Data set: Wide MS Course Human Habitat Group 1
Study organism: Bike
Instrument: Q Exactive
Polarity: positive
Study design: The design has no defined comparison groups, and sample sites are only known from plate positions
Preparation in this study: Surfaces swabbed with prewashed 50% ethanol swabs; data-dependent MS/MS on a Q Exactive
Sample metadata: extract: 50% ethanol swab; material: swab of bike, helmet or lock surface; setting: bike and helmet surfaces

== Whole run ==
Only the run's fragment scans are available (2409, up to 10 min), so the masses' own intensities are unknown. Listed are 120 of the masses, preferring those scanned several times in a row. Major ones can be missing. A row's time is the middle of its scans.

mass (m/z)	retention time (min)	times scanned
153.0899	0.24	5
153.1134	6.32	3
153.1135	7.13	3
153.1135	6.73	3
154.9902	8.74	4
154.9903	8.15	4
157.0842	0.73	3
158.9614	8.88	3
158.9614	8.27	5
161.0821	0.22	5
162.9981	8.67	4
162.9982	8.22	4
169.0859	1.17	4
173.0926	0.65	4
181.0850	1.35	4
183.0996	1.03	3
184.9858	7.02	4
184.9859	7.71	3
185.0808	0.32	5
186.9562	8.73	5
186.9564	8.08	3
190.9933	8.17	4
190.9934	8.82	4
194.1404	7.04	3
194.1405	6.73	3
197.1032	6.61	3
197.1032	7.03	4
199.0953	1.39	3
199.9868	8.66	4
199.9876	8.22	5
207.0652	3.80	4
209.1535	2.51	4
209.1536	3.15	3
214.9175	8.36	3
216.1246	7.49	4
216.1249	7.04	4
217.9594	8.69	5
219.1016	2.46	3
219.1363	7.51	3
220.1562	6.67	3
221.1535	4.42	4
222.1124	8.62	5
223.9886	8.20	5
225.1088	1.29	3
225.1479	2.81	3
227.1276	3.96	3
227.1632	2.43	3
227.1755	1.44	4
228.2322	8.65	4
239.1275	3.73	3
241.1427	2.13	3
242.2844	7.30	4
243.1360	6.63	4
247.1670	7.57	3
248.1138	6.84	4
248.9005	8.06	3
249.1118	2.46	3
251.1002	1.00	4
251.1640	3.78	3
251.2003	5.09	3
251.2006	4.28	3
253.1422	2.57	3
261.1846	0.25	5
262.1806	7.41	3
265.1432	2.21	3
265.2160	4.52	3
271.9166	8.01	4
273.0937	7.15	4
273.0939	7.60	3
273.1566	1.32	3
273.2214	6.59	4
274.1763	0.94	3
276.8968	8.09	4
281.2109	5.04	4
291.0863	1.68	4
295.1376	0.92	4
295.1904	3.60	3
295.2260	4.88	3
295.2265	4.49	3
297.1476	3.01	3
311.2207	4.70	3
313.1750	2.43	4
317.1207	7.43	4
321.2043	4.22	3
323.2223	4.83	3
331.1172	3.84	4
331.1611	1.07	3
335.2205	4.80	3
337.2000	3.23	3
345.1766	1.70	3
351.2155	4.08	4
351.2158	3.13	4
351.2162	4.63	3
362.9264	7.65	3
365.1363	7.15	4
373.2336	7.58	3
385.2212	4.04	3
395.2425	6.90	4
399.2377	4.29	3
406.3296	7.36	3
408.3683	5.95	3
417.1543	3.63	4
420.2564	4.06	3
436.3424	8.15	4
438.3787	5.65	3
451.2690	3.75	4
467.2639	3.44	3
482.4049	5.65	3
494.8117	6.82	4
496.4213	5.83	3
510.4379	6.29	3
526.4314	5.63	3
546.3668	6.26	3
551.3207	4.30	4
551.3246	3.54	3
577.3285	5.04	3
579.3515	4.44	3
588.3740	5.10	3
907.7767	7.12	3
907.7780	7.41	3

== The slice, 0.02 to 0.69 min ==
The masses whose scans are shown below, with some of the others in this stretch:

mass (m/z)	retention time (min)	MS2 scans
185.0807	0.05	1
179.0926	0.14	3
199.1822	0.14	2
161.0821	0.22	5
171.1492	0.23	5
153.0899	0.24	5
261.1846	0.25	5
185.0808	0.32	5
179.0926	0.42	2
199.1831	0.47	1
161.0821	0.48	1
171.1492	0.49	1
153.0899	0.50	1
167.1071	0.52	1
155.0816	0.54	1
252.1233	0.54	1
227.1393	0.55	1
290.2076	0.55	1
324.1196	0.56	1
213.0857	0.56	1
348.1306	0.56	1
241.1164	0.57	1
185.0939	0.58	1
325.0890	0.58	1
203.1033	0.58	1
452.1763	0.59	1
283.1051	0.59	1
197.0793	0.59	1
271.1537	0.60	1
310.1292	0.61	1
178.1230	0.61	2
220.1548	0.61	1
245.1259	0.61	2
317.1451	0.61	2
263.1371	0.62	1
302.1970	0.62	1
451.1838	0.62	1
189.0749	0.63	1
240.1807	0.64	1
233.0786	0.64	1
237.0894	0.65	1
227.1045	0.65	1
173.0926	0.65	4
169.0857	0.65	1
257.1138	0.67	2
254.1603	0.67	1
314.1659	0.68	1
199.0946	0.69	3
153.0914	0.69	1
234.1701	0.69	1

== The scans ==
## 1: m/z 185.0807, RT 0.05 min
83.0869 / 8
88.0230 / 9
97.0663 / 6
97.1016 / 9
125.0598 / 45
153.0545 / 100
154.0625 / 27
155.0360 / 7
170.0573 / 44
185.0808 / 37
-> Likely formula C9H12O4 ([M+H]+, ion C9H13O4+). Estimated probability 0.99. Likely class: Phenols.
Peaks: 97.1016 C7H13+ loss of C2O4; 125.0598 C7H9O2+ loss of C2H4O2; 153.0545 C8H9O3+ loss of CH4O; 154.0625 C8H10O3+•; 170.0573 C8H10O4+•; 185.0808 precursor

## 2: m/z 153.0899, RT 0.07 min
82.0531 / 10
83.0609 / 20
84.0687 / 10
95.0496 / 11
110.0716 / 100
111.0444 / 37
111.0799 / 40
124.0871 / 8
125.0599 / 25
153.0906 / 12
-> Losses from the precursor: C2H4 to 125.0599, C2H2O to 111.0799, C3H6 to 111.0444. Small ions: 125.0599 C7H9O2+, 124.0871 C6H10N3+, 111.0444 C6H7O2+, 110.0716 C5H8N3+, 95.0496 C6H7O+, 83.0609 C4H7N2+.

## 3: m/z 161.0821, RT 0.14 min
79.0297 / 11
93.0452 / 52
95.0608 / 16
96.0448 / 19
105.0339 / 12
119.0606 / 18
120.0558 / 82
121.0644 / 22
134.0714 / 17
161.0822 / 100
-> The ion is C8H9N4+. Estimated probability 0.97.
Peaks: 79.0297 C4H3N2+ loss of C4H6N2; 93.0452 C5H5N2+ loss of C3H4N2; 95.0608 C5H7N2+ loss of C3H2N2; 119.0606 C7H7N2+ loss of CH2N2; 120.0558 C6H6N3+ loss of C2H3N; 121.0644 C6H7N3+•; 134.0714 C7H8N3+ loss of HCN; 161.0822 precursor

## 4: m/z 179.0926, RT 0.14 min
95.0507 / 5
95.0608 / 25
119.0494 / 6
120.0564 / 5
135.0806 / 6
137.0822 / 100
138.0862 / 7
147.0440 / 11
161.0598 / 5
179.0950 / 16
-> Tentative composition C8H11N4O+. A better scan would help confirm this. Estimated probability 0.78.
Peaks: 95.0608 C5H7N2+ loss of C3H4N2O; 120.0564 C6H6N3+ loss of C2H5NO; 137.0822 C6H9N4+ loss of C2H2O; 179.0950 precursor

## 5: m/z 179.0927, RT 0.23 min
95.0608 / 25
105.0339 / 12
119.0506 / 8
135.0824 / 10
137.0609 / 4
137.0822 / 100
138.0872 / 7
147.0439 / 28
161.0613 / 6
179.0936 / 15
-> Tentative composition C8H11N4O+. A better scan would help confirm this. Estimated probability 0.78.
Peaks: 95.0608 C5H7N2+ loss of C3H4N2O; 137.0822 C6H9N4+ loss of C2H2O; 179.0936 precursor

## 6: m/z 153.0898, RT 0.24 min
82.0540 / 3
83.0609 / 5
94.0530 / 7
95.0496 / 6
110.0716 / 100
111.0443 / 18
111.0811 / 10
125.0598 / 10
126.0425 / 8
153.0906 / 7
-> Likely formula C9H12O2 ([M+H]+, ion C9H13O2+).

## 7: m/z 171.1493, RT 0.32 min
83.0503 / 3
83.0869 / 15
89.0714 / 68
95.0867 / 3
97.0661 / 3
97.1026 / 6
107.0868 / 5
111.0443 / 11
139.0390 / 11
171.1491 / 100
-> Likely formula C9H18N2O ([M+H]+, ion C9H19N2O+). Estimated probability 0.91.
Structure candidates for C9H18N2O [M+H]+, most likely first: 3-Cyclohexyl-1,1-dimethylurea, CN(C)C(=O)NC1CCCCC1: 0.25; 1-Cyclohexyl-3-ethylurea, CCNC(=O)NC1CCCCC1: 0.05; something else: 0.70
Peaks: 89.0714 C3H9N2O+ loss of C6H10; 171.1491 precursor

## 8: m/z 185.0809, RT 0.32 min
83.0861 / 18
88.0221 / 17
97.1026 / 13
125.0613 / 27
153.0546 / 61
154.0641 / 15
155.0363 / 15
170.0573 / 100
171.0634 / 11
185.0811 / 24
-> Likely formula C9H12O4 ([M+H]+, ion C9H13O4+). Estimated probability 0.98. Likely class: Phenols.
Peaks: 83.0861 C6H11+; 153.0546 C8H9O3+ loss of CH4O; 170.0573 C8H10O4+•; 185.0811 precursor

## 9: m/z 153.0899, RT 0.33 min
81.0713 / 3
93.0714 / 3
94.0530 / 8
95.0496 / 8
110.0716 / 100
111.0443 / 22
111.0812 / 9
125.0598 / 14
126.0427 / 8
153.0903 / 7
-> Likely formula C9H12O2 ([M+H]+, ion C9H13O2+).

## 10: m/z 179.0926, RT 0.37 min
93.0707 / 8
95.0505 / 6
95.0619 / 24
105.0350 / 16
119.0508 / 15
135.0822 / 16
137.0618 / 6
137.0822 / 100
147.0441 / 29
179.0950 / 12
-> The ion is C8H11N4O+. Another ion of the same compound would help confirm this.

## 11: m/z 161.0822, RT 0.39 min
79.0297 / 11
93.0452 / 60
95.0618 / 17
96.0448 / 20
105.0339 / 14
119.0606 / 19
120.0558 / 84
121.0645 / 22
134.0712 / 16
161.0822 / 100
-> The ion is C8H9N4+. Estimated probability 0.97.
Peaks: 79.0297 C4H3N2+ loss of C4H6N2; 93.0452 C5H5N2+ loss of C3H4N2; 119.0606 C7H7N2+ loss of CH2N2; 120.0558 C6H6N3+ loss of C2H3N; 121.0645 C6H7N3+•; 134.0712 C7H8N3+ loss of HCN; 161.0822 precursor

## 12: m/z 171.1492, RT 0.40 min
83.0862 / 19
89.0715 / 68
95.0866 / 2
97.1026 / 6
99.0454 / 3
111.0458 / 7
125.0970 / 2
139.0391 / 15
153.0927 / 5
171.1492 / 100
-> Likely formula C9H18N2O ([M+H]+, ion C9H19N2O+). Estimated probability 0.91.
Structure candidates for C9H18N2O [M+H]+, most likely first: 3-Cyclohexyl-1,1-dimethylurea, CN(C)C(=O)NC1CCCCC1: 0.25; 1-Cyclohexyl-3-ethylurea, CCNC(=O)NC1CCCCC1: 0.05; something else: 0.70
Peaks: 83.0862 C6H11+ loss of C3H8N2O; 89.0715 C3H9N2O+ loss of C6H10; 171.1492 precursor

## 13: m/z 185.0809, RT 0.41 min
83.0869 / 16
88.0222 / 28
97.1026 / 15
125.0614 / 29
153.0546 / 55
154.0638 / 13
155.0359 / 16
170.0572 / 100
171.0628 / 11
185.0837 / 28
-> Likely formula C9H12O4 ([M+H]+, ion C9H13O4+). Estimated probability 0.98. Likely class: Phenols.
Peaks: 153.0546 C8H9O3+ loss of CH4O; 170.0572 C8H10O4+•

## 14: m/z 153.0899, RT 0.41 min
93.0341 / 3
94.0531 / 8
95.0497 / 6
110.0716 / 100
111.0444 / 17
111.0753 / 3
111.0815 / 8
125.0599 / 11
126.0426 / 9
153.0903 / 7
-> Likely formula C9H12O2 ([M+H]+, ion C9H13O2+).

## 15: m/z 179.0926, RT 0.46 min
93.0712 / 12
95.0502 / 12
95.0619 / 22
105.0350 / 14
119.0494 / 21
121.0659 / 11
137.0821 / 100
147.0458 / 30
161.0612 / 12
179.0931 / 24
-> The ion is C8H11N4O+. Another ion of the same compound would help confirm this.

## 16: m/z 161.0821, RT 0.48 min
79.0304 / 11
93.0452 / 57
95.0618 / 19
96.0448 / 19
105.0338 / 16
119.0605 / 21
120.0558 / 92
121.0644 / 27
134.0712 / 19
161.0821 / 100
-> The ion is C8H9N4+. Estimated probability 0.97.
Peaks: 93.0452 C5H5N2+ loss of C3H4N2; 119.0605 C7H7N2+ loss of CH2N2; 120.0558 C6H6N3+ loss of C2H3N; 121.0644 C6H7N3+•; 134.0712 C7H8N3+ loss of HCN; 161.0821 precursor

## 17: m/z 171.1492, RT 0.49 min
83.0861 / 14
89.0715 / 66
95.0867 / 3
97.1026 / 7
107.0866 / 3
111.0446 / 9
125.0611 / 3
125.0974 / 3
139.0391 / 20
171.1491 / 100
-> Likely formula C9H18N2O ([M+H]+, ion C9H19N2O+). Estimated probability 0.90.
Structure candidates for C9H18N2O [M+H]+, most likely first: 3-Cyclohexyl-1,1-dimethylurea, CN(C)C(=O)NC1CCCCC1: 0.25; 1-Cyclohexyl-3-ethylurea, CCNC(=O)NC1CCCCC1: 0.05; something else: 0.70
Peaks: 83.0861 C6H11+ loss of C3H8N2O; 89.0715 C3H9N2O+ loss of C6H10; 107.0866 C8H11+; 171.1491 precursor

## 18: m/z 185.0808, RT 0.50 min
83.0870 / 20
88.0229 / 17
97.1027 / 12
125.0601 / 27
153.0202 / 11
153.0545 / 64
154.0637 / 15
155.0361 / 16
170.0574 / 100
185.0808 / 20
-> Likely formula C9H12O4 ([M+H]+, ion C9H13O4+). Estimated probability 0.97. Likely class: Phenols.
Peaks: 125.0601 C7H9O2+ loss of C2H4O2; 153.0545 C8H9O3+ loss of CH4O; 170.0574 C8H10O4+•; 185.0808 precursor

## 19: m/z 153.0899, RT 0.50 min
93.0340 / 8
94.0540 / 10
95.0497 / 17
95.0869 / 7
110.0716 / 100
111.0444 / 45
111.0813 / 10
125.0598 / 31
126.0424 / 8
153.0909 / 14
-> Tentative composition C9H13O2+.

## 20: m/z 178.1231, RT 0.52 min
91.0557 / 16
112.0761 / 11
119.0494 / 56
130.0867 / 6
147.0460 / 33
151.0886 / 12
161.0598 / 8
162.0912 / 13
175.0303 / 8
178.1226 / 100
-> The ion is C11H16NO+. A better scan would help confirm this.

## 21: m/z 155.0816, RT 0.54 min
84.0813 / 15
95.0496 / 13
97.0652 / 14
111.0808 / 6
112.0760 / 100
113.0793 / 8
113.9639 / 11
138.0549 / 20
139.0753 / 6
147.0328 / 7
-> Likely formula C7H10N2O2 ([M+H]+, ion C7H11N2O2+). Estimated probability 0.85.
Peaks: 84.0813 C5H10N+ loss of C2HNO2; 95.0496 C6H7O+ loss of CH4N2O; 97.0652 C6H9O+ loss of CH2N2O; 112.0760 C6H10NO+ loss of HNCO; 138.0549 C7H8NO2+ loss of NH3

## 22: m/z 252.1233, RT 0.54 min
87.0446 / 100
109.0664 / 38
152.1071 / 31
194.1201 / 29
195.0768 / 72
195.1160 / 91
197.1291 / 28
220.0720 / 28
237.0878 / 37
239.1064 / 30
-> Likely formula C13H17NO4 ([M+H]+, ion C13H18NO4+). Some main peaks are unassigned, so the spectrum may be mixed.

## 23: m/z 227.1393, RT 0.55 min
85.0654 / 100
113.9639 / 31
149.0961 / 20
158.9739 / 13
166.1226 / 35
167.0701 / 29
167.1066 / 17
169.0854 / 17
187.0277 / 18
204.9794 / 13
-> Tentative composition C11H19N2O3+. The call may need more than this one scan. Estimated probability 0.63.
Peaks: 85.0654 C5H9O+; 149.0961 C10H13O+ loss of CH6N2O2; 166.1226 C10H16NO+ loss of CH3NO2; 167.0701 C9H11O3+ loss of C2H8N2; 167.1066 C10H15O2+ loss of CH4N2O; 169.0854 C9H13O3+ loss of C2H6N2

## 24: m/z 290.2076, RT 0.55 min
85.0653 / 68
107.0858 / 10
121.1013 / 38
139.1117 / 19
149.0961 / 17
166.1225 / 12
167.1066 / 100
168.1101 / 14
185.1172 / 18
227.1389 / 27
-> Small ions: 166.1225 C10H16NO+, 139.1117 C9H15O+, 107.0858 C8H11+, 85.0653 C5H9O+. Formula candidates: C13H28N3O4+ 0.34.

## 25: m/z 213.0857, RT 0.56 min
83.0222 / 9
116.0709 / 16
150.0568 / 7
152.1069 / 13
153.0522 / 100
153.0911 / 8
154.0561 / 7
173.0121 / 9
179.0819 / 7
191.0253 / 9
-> Small ions: 116.0709 C5H10NO2+.

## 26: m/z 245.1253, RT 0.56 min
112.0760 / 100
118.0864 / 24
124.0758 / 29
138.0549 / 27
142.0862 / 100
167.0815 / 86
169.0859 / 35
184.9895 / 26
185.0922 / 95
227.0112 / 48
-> Small ions: 167.0815 C8H11N2O2+, 142.0862 C7H12NO2+, 138.0549 C7H8NO2+, 124.0758 C7H10NO+, 118.0864 C5H12NO2+, 112.0760 C6H10NO+.

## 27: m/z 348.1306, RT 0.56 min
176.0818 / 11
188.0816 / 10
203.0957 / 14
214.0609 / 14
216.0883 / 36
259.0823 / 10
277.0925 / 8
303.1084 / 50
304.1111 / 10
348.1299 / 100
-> Kinetin Riboside, OCC1OC(n2cnc3c(NCc4ccco4)ncnc32)C(O)C1O or a close isomer (C15H17N5O5, [M+H]+). Estimated probability 0.91.
Structure candidates for C15H17N5O5 [M+H]+, most likely first: Kinetin Riboside, OCC1OC(n2cnc3c(NCc4ccco4)ncnc32)C(O)C1O: 0.48; CC#Cc1nc(N)c2c(C(N)=O)cn(C3OC(CO)C(O)C3O)c2n1: 0.06; something else: 0.46
Peaks: 176.0818 C9H10N3O+; 188.0816 C10H10N3O+; 214.0609 C11H8N3O2+; 216.0883 C10H10N5O+; 259.0823 C12H11N4O3+ loss of C3H7NO2; 277.0925 C12H13N4O4+ loss of C3H5NO; 303.1084 C14H15N4O4+ loss of CH3NO; 348.1299 precursor

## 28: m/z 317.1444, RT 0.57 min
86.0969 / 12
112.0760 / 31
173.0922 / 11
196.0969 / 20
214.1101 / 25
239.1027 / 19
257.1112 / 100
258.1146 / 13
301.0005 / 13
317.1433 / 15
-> Small ions: 173.0922 C7H13N2O3+, 112.0760 C6H10NO+, 86.0969 C5H12N+.

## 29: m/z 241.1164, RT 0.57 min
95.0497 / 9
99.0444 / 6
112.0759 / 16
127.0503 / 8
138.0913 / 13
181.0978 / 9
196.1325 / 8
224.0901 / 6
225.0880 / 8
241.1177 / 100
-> Losses from the precursor: NH3 to 224.0901. Small ions: 138.0913 C8H12NO+, 127.0503 C5H7N2O2+, 112.0759 C6H10NO+, 99.0444 C5H7O2+.

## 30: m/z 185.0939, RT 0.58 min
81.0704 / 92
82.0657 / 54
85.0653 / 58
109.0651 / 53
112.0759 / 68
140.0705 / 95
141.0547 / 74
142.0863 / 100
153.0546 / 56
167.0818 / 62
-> Small ions: 167.0818 C8H11N2O2+, 153.0546 C8H9O3+, 142.0863 C7H12NO2+, 141.0547 C7H9O3+, 140.0705 C7H10NO2+, 112.0759 C6H10NO+, 109.0651 C7H9O+, 85.0653 C5H9O+, 82.0657 C5H8N+, 81.0704 C6H9+.

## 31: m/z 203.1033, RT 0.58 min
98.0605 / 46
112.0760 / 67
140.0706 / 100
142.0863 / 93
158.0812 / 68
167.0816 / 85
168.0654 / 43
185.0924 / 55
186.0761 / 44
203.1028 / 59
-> Likely formula C8H14N2O4 ([M+H]+, ion C8H15N2O4+). Estimated probability 0.78.
Peaks: 98.0605 C5H8NO+; 112.0760 C6H10NO+ loss of C2H5NO3; 140.0706 C7H10NO2+ loss of CH5NO2; 142.0863 C7H12NO2+ loss of CH3NO2; 158.0812 C7H12NO3+ loss of CH3NO; 167.0816 C8H11N2O2+ loss of 2 H2O; 168.0654 C8H10NO3+ loss of H2O + NH3; 185.0924 C8H13N2O3+ loss of H2O; 186.0761 C8H12NO4+ loss of NH3; 203.1028 precursor

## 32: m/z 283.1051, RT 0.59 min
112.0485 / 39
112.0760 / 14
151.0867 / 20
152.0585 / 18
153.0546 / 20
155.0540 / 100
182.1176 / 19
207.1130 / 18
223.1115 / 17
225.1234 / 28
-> Small ions: 153.0546 C8H9O3+, 151.0867 C8H11N2O+, 112.0760 C6H10NO+.

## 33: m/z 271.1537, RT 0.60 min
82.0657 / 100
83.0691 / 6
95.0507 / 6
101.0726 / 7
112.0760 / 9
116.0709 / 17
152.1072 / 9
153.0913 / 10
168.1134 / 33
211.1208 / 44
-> Small ions: 168.1134 C8H14N3O+, 152.1072 C9H14NO+, 112.0760 C6H10NO+, 82.0657 C5H8N+.

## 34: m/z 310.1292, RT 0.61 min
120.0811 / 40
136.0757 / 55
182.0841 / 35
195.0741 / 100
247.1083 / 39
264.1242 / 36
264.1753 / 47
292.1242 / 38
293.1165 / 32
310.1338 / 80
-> Losses from the precursor: CH2O2 to 264.1242. Small ions: 136.0757 C8H10NO+, 120.0811 C8H10N+.

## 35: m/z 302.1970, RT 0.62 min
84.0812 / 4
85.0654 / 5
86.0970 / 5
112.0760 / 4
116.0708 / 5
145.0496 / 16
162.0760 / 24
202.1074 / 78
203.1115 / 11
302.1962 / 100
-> [M+H]+ of C15H27NO5, probably CC1(C)CC(O)CC(C)(C)N1CCOC(=O)CCC(=O)O. Estimated probability 0.70.
Structure candidates for C15H27NO5 [M+H]+, most likely first: CC1(C)CC(O)CC(C)(C)N1CCOC(=O)CCC(=O)O: 0.70; something else: 0.30
Peaks: 84.0812 C5H10N+ tetrahydropyridinium (piperidine type); 85.0654 C5H9O+; 86.0970 C5H12N+; 112.0760 C6H10NO+; 116.0708 C5H10NO2+; 145.0496 C6H9O4+; 162.0760 C6H12NO4+; 202.1074 C9H16NO4+; 302.1962 precursor

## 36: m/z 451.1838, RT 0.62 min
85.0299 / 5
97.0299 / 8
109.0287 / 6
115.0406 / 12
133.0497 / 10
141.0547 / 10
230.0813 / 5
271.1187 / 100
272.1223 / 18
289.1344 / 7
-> Small ions: 141.0547 C7H9O3+, 133.0497 C5H9O4+, 109.0287 C6H5O2+.

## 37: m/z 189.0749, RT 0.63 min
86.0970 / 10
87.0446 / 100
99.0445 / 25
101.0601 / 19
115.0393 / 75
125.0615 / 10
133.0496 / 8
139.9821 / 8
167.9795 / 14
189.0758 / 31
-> Small ions: 133.0496 C5H9O4+, 115.0393 C5H7O3+, 101.0601 C5H9O2+, 99.0445 C5H7O2+, 87.0446 C4H7O2+.

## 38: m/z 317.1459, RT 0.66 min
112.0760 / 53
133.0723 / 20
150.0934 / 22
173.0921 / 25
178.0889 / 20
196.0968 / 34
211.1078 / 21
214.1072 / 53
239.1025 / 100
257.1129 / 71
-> Small ions: 173.0921 C7H13N2O3+, 112.0760 C6H10NO+.

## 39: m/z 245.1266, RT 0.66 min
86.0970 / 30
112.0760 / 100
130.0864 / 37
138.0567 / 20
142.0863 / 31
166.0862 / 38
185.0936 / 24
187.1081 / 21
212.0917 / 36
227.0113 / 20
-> Small ions: 142.0863 C7H12NO2+, 130.0864 C6H12NO2+, 112.0760 C6H10NO+, 86.0970 C5H12N+.

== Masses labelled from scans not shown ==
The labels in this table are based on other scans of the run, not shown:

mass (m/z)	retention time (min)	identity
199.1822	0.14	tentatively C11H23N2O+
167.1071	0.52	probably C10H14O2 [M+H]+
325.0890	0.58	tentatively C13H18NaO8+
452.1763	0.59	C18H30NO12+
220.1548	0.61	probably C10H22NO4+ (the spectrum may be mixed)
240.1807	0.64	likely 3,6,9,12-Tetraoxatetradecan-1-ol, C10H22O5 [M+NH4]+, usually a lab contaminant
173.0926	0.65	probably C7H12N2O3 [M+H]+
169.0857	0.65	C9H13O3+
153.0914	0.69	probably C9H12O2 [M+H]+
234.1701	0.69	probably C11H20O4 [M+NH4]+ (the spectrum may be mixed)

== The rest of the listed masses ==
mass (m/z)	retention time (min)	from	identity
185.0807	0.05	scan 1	probably C9H12O4 [M+H]+
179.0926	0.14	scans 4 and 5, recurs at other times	tentatively C8H11N4O+ (perhaps background, or a peak's tail)
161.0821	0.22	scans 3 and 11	C8H9N4+
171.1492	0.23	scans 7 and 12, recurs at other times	probably C9H18N2O [M+H]+ (perhaps background, or a peak's tail)
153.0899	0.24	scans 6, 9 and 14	probably C9H12O2 [M+H]+
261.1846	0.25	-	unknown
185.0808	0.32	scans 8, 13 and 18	probably C9H12O4 [M+H]+
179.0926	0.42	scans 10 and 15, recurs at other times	probably C8H11N4O+ (perhaps background, or a peak's tail)
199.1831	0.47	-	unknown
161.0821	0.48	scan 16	C8H9N4+
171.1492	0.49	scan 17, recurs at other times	probably C9H18N2O [M+H]+ (perhaps background, or a peak's tail)
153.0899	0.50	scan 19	tentatively C9H13O2+
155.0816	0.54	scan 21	probably C7H10N2O2 [M+H]+
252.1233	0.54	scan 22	probably C13H17NO4 [M+H]+ (the spectrum may be mixed)
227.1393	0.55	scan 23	tentatively C11H19N2O3+
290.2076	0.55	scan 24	unknown
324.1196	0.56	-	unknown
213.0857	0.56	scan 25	unknown
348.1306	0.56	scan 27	Kinetin Riboside or an isomer, C15H17N5O5 [M+H]+
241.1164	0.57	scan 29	unknown
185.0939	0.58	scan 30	unknown
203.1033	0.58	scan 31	probably C8H14N2O4 [M+H]+
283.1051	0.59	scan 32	unknown
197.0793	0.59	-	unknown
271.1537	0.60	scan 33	unknown
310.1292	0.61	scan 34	unknown
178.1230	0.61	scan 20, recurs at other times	probably C11H16NO+ (perhaps background, or a peak's tail)
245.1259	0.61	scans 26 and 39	unknown
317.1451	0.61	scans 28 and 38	unknown
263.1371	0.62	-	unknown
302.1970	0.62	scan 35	likely CC1(C)CC(O)CC(C)(C)N1CCOC(=O)CCC(=O)O, C15H27NO5 [M+H]+, usually a lab contaminant
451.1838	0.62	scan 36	unknown
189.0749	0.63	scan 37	unknown
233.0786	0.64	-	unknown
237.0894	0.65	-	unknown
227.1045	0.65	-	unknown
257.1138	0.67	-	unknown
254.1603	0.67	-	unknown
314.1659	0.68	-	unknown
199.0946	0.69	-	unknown